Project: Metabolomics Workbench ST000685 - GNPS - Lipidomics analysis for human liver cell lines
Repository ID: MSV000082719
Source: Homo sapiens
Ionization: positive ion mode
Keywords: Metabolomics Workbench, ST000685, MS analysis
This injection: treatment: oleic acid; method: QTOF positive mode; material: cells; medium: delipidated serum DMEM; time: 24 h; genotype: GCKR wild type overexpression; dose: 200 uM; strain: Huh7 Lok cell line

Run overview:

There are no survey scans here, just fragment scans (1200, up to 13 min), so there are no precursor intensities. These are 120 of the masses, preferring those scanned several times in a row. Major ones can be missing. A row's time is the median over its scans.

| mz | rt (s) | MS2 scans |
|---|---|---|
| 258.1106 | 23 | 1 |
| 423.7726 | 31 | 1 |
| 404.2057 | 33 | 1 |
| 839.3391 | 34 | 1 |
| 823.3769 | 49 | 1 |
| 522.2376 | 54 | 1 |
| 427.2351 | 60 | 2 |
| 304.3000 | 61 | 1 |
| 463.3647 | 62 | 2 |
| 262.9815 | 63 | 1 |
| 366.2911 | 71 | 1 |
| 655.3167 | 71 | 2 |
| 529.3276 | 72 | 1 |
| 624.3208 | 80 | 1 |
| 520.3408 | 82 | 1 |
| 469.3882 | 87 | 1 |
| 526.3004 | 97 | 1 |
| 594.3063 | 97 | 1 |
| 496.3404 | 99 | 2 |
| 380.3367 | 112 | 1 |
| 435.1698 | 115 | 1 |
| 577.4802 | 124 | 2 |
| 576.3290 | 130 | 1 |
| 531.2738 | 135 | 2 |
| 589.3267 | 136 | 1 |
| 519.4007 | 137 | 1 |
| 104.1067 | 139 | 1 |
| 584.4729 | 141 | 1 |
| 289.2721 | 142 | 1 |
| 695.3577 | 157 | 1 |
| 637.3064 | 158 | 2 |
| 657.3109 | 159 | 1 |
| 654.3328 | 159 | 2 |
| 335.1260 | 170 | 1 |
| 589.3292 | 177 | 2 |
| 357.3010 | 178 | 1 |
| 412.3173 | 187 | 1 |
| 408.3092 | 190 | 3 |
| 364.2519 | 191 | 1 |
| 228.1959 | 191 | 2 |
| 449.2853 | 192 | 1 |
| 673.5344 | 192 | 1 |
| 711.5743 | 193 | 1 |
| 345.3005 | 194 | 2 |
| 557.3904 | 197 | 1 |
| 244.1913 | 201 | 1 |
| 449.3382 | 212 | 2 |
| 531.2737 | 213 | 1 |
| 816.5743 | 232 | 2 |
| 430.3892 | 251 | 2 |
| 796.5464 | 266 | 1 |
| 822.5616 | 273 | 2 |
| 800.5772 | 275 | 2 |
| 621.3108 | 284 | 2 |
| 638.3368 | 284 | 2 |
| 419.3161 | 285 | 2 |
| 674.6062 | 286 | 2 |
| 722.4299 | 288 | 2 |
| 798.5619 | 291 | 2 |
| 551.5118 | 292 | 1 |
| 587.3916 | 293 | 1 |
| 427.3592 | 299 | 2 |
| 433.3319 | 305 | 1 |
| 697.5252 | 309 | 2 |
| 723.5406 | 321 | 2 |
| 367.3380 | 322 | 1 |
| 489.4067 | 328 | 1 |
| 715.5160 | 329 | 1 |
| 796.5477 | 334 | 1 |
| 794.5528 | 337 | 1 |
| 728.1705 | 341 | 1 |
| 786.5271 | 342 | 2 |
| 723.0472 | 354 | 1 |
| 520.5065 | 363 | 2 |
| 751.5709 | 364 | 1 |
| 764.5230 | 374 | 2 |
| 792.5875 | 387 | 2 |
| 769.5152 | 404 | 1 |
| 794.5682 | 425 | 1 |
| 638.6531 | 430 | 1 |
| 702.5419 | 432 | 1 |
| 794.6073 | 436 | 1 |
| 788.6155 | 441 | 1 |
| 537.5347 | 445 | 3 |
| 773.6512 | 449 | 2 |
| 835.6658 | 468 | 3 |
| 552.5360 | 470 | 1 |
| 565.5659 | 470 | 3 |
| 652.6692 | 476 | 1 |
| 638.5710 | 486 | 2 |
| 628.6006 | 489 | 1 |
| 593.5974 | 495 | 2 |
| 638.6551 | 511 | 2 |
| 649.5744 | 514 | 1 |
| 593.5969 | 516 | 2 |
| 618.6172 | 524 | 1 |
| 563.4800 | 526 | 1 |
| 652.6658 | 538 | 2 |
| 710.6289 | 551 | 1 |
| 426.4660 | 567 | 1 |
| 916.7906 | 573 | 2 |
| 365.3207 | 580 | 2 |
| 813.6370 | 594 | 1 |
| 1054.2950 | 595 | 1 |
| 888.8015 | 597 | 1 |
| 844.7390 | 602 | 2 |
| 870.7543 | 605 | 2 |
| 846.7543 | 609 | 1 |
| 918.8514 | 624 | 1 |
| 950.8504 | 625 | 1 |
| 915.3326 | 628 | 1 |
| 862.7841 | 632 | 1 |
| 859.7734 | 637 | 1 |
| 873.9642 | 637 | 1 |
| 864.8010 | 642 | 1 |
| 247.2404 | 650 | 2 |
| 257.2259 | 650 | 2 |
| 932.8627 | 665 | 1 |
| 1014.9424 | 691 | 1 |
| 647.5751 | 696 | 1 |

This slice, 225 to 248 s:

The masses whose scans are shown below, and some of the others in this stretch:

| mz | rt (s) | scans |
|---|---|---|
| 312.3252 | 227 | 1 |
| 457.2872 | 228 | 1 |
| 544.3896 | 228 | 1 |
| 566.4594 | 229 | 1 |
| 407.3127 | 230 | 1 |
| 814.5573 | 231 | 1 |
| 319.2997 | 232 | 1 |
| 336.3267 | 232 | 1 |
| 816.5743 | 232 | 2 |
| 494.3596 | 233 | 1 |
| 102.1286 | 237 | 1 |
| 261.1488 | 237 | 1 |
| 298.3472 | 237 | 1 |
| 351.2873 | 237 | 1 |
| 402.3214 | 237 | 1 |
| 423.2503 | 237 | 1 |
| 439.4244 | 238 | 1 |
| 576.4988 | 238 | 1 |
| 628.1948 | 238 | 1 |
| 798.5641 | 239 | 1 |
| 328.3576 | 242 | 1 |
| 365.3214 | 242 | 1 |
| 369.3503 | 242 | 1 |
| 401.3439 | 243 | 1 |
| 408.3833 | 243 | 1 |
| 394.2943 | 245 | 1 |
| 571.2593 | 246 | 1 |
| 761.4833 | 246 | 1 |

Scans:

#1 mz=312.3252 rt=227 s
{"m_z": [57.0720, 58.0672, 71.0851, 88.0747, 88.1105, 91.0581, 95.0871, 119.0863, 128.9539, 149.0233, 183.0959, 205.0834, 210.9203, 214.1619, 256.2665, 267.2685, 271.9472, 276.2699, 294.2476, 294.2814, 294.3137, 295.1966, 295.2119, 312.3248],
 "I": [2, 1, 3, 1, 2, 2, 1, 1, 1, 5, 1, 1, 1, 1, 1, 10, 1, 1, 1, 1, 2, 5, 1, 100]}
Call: Ion C20H42NO+, likely [M+H]+ of C20H41NO; structure open.

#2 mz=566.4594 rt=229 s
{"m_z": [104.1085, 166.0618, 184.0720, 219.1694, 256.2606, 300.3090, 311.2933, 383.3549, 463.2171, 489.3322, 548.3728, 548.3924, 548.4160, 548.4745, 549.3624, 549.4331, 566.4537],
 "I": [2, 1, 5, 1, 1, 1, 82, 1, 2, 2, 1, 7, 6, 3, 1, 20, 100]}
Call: Mass differences fit NH3 to 549.4331. Candidate ion formulas, none certain: C30H64NO8+ 0.29.

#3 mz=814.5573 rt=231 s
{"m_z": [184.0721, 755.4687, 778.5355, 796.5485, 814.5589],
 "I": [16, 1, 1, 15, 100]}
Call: Tentative composition C44H81NO10P+.
Annotated peaks:
  m/z 814.5589 C44H81NO10P+ (precursor)
  m/z 796.5485 C44H79NO9P+
  m/z 778.5355 C44H77NO8P+
  m/z 184.0721 C5H15NO4P+

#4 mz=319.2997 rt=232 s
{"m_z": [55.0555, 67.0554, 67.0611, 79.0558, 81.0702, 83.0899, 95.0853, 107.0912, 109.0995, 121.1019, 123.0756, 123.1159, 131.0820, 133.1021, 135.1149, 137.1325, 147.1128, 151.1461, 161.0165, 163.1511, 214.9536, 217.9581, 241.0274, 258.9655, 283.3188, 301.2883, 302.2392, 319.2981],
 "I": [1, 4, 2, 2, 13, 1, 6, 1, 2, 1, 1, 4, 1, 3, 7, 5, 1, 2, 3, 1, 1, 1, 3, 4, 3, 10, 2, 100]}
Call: Ion formula C22H39O+; adduct and structure open.
Annotated peaks:
  m/z 319.2981 C22H39O+ (precursor)
  m/z 301.2883 C22H37+
  m/z 137.1325 C10H17+
  m/z 123.1159 C9H15+
  m/z 121.1019 C9H13+
  m/z 95.0853 C7H11+
  m/z 81.0702 C6H9+

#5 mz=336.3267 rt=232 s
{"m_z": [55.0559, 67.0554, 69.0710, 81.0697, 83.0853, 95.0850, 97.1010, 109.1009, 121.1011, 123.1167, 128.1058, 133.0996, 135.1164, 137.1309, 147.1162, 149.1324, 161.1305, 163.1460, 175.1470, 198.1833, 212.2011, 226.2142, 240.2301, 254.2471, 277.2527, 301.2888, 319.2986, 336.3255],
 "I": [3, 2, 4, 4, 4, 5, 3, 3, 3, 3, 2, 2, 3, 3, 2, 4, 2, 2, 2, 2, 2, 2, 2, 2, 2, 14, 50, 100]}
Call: Ion formula C22H42NO+; adduct and structure open.
Annotated peaks:
  m/z 336.3255 C22H42NO+ (precursor)
  m/z 319.2986 C22H39O+
  m/z 301.2888 C22H37+
  m/z 240.2301 C15H30NO+
  m/z 149.1324 C11H17+
  m/z 147.1162 C11H15+
  m/z 135.1164 C10H15+
  m/z 123.1167 C9H15+
  m/z 121.1011 C9H13+
  m/z 109.1009 C8H13+
  m/z 97.1010 C7H13+
  m/z 95.0850 C7H11+
  m/z 83.0853 C6H11+
  m/z 81.0697 C6H9+

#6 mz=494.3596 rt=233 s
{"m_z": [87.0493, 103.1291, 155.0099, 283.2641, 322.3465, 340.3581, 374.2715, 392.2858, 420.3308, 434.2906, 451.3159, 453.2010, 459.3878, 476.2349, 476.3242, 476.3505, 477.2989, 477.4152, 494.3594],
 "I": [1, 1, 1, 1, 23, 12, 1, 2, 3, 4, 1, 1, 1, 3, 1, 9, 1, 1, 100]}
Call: Probably LPE O-20:1, C25H52NO6P, as [M+H]+.
Annotated peaks:
  m/z 494.3594 C25H53NO6P+ (precursor)
  m/z 476.3505 C25H51NO5P+
  m/z 451.3159 C23H48O6P+
  m/z 340.3581 C22H46NO+
  m/z 322.3465 C22H44N+
  m/z 155.0099 C3H8O5P+

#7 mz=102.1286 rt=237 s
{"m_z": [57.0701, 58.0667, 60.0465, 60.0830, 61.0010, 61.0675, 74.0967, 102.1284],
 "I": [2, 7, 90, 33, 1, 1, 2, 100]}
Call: Tentative composition C6H16N+.

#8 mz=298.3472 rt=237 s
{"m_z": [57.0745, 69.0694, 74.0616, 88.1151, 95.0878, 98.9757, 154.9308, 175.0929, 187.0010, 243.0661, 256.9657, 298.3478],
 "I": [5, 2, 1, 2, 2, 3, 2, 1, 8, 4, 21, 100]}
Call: Tentative composition C20H44N+.

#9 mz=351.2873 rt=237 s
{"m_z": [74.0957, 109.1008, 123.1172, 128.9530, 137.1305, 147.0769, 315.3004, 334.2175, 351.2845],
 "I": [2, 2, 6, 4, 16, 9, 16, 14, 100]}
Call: By mass alone: 123.1172 C9H15+, 109.1008 C8H13+, 74.0957 C4H12N+.

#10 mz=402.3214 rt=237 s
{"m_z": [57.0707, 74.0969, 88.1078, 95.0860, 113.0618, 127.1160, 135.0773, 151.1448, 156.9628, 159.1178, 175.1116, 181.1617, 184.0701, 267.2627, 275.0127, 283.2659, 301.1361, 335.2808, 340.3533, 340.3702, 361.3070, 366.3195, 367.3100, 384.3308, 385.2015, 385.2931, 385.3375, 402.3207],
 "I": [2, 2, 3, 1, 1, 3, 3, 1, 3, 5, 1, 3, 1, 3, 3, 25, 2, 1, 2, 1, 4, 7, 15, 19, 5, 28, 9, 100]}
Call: Mass differences fit NH3 to 385.2931. By mass alone: 74.0969 C4H12N+, 57.0707 C4H9+.

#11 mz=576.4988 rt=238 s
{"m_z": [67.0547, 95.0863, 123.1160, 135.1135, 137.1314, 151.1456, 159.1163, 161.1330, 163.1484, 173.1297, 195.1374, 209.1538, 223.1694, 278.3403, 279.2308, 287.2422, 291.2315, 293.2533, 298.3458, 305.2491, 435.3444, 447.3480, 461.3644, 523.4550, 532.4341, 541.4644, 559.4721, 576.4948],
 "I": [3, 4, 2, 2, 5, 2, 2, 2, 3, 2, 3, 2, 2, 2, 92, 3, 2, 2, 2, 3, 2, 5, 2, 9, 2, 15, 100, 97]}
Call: Ion C36H66NO4+, likely [M+NH4]+ of C36H62O4; structure open.
Annotated peaks:
  m/z 576.4948 C36H66NO4+ (precursor)
  m/z 559.4721 C36H63O4+
  m/z 447.3480 C28H47O4+
  m/z 279.2308 C18H31O2+
  m/z 137.1314 C10H17+

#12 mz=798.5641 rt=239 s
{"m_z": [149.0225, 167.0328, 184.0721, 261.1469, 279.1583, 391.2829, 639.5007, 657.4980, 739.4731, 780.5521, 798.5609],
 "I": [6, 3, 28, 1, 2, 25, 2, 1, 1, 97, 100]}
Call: Ion C44H81NO9P+, likely [M+H]+ of C44H80NO9P; structure open.
Annotated peaks:
  m/z 798.5609 C44H81NO9P+ (precursor)
  m/z 780.5521 C44H79NO8P+
  m/z 391.2829 C24H39O4+
  m/z 184.0721 C5H15NO4P+
  m/z 149.0225 C8H5O3+

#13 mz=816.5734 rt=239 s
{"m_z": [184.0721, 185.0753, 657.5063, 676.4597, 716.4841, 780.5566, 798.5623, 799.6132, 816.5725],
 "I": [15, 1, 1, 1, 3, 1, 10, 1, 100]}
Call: Tentative composition C44H83NO10P+. This ion alone may not settle the call.
Annotated peaks:
  m/z 816.5725 C44H83NO10P+ (precursor)
  m/z 798.5623 C44H81NO9P+
  m/z 716.4841 C38H71NO9P+
  m/z 184.0721 C5H15NO4P+

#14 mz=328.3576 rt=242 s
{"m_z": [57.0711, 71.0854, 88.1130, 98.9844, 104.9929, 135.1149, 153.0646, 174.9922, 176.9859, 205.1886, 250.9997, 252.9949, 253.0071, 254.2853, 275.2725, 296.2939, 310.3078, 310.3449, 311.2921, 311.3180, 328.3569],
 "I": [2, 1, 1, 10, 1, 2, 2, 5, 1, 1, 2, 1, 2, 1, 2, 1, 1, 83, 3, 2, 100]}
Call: Ion C21H46NO+, likely [M+H]+ of C21H45NO; structure open.
Annotated peaks:
  m/z 328.3569 C21H46NO+ (precursor)
  m/z 310.3449 C21H44N+

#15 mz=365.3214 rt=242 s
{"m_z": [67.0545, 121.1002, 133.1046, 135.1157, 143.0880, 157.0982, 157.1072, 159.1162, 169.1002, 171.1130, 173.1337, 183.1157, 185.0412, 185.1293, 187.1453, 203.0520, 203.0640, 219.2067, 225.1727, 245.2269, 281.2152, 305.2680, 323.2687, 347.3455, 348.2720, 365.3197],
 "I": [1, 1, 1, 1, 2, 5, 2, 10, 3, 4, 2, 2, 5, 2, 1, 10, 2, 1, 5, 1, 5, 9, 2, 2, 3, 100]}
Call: By mass alone: 169.1002 C13H13+, 159.1162 C12H15+, 157.1072 C6H13N4O+, 135.1157 C10H15+, 121.1002 C9H13+, 67.0545 C5H7+.

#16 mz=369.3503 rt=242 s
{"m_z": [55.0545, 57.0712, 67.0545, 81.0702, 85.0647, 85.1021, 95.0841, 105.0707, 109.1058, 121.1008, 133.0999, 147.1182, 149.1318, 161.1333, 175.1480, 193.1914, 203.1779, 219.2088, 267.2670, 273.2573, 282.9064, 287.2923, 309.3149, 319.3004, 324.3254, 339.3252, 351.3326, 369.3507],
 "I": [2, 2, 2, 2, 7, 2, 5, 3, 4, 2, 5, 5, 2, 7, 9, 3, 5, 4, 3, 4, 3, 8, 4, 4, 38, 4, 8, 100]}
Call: Tentative composition C27H45+.

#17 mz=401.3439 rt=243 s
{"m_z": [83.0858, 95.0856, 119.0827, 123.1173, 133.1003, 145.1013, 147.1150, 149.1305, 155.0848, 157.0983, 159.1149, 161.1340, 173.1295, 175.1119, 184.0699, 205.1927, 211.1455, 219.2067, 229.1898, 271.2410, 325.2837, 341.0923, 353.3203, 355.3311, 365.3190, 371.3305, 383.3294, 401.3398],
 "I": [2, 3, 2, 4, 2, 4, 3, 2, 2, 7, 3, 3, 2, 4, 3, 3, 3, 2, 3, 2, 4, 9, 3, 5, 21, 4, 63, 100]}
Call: By mass alone: 145.1013 C11H13+, 123.1173 C9H15+, 95.0856 C7H11+.

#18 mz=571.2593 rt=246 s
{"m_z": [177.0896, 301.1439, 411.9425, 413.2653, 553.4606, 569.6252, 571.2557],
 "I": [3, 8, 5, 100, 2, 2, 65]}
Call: Candidate ion formulas, none certain: C28H45O8P2+ 0.13.

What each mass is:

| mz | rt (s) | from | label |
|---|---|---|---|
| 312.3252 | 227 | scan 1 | probably C20H41NO [M+H]+ |
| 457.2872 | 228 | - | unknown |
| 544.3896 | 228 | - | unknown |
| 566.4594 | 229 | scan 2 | unknown |
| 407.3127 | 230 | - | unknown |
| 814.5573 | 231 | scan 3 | tentatively C44H81NO10P+ |
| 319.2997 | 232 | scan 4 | C22H39O+ |
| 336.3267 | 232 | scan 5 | C22H42NO+ |
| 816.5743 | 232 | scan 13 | tentatively C44H83NO10P+ |
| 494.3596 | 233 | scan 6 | likely LPE O-20:1, C25H52NO6P [M+H]+ |
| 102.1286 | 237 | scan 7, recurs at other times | tentatively C6H16N+ (perhaps background, or a peak's tail) |
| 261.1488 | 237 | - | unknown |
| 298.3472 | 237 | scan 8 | tentatively C20H44N+ |
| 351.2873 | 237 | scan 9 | unknown |
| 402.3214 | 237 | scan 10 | unknown |
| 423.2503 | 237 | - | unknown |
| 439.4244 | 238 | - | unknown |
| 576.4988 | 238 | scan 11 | probably C36H62O4 [M+NH4]+ |
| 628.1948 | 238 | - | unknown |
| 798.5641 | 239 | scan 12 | probably C44H80NO9P [M+H]+ |
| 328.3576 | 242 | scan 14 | probably C21H45NO [M+H]+ |
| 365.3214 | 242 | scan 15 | unknown |
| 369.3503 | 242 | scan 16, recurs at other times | tentatively C27H45+ (perhaps background, or a peak's tail) |
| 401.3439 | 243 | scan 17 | unknown |
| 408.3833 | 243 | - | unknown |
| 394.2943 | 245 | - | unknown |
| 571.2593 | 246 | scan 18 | unknown |
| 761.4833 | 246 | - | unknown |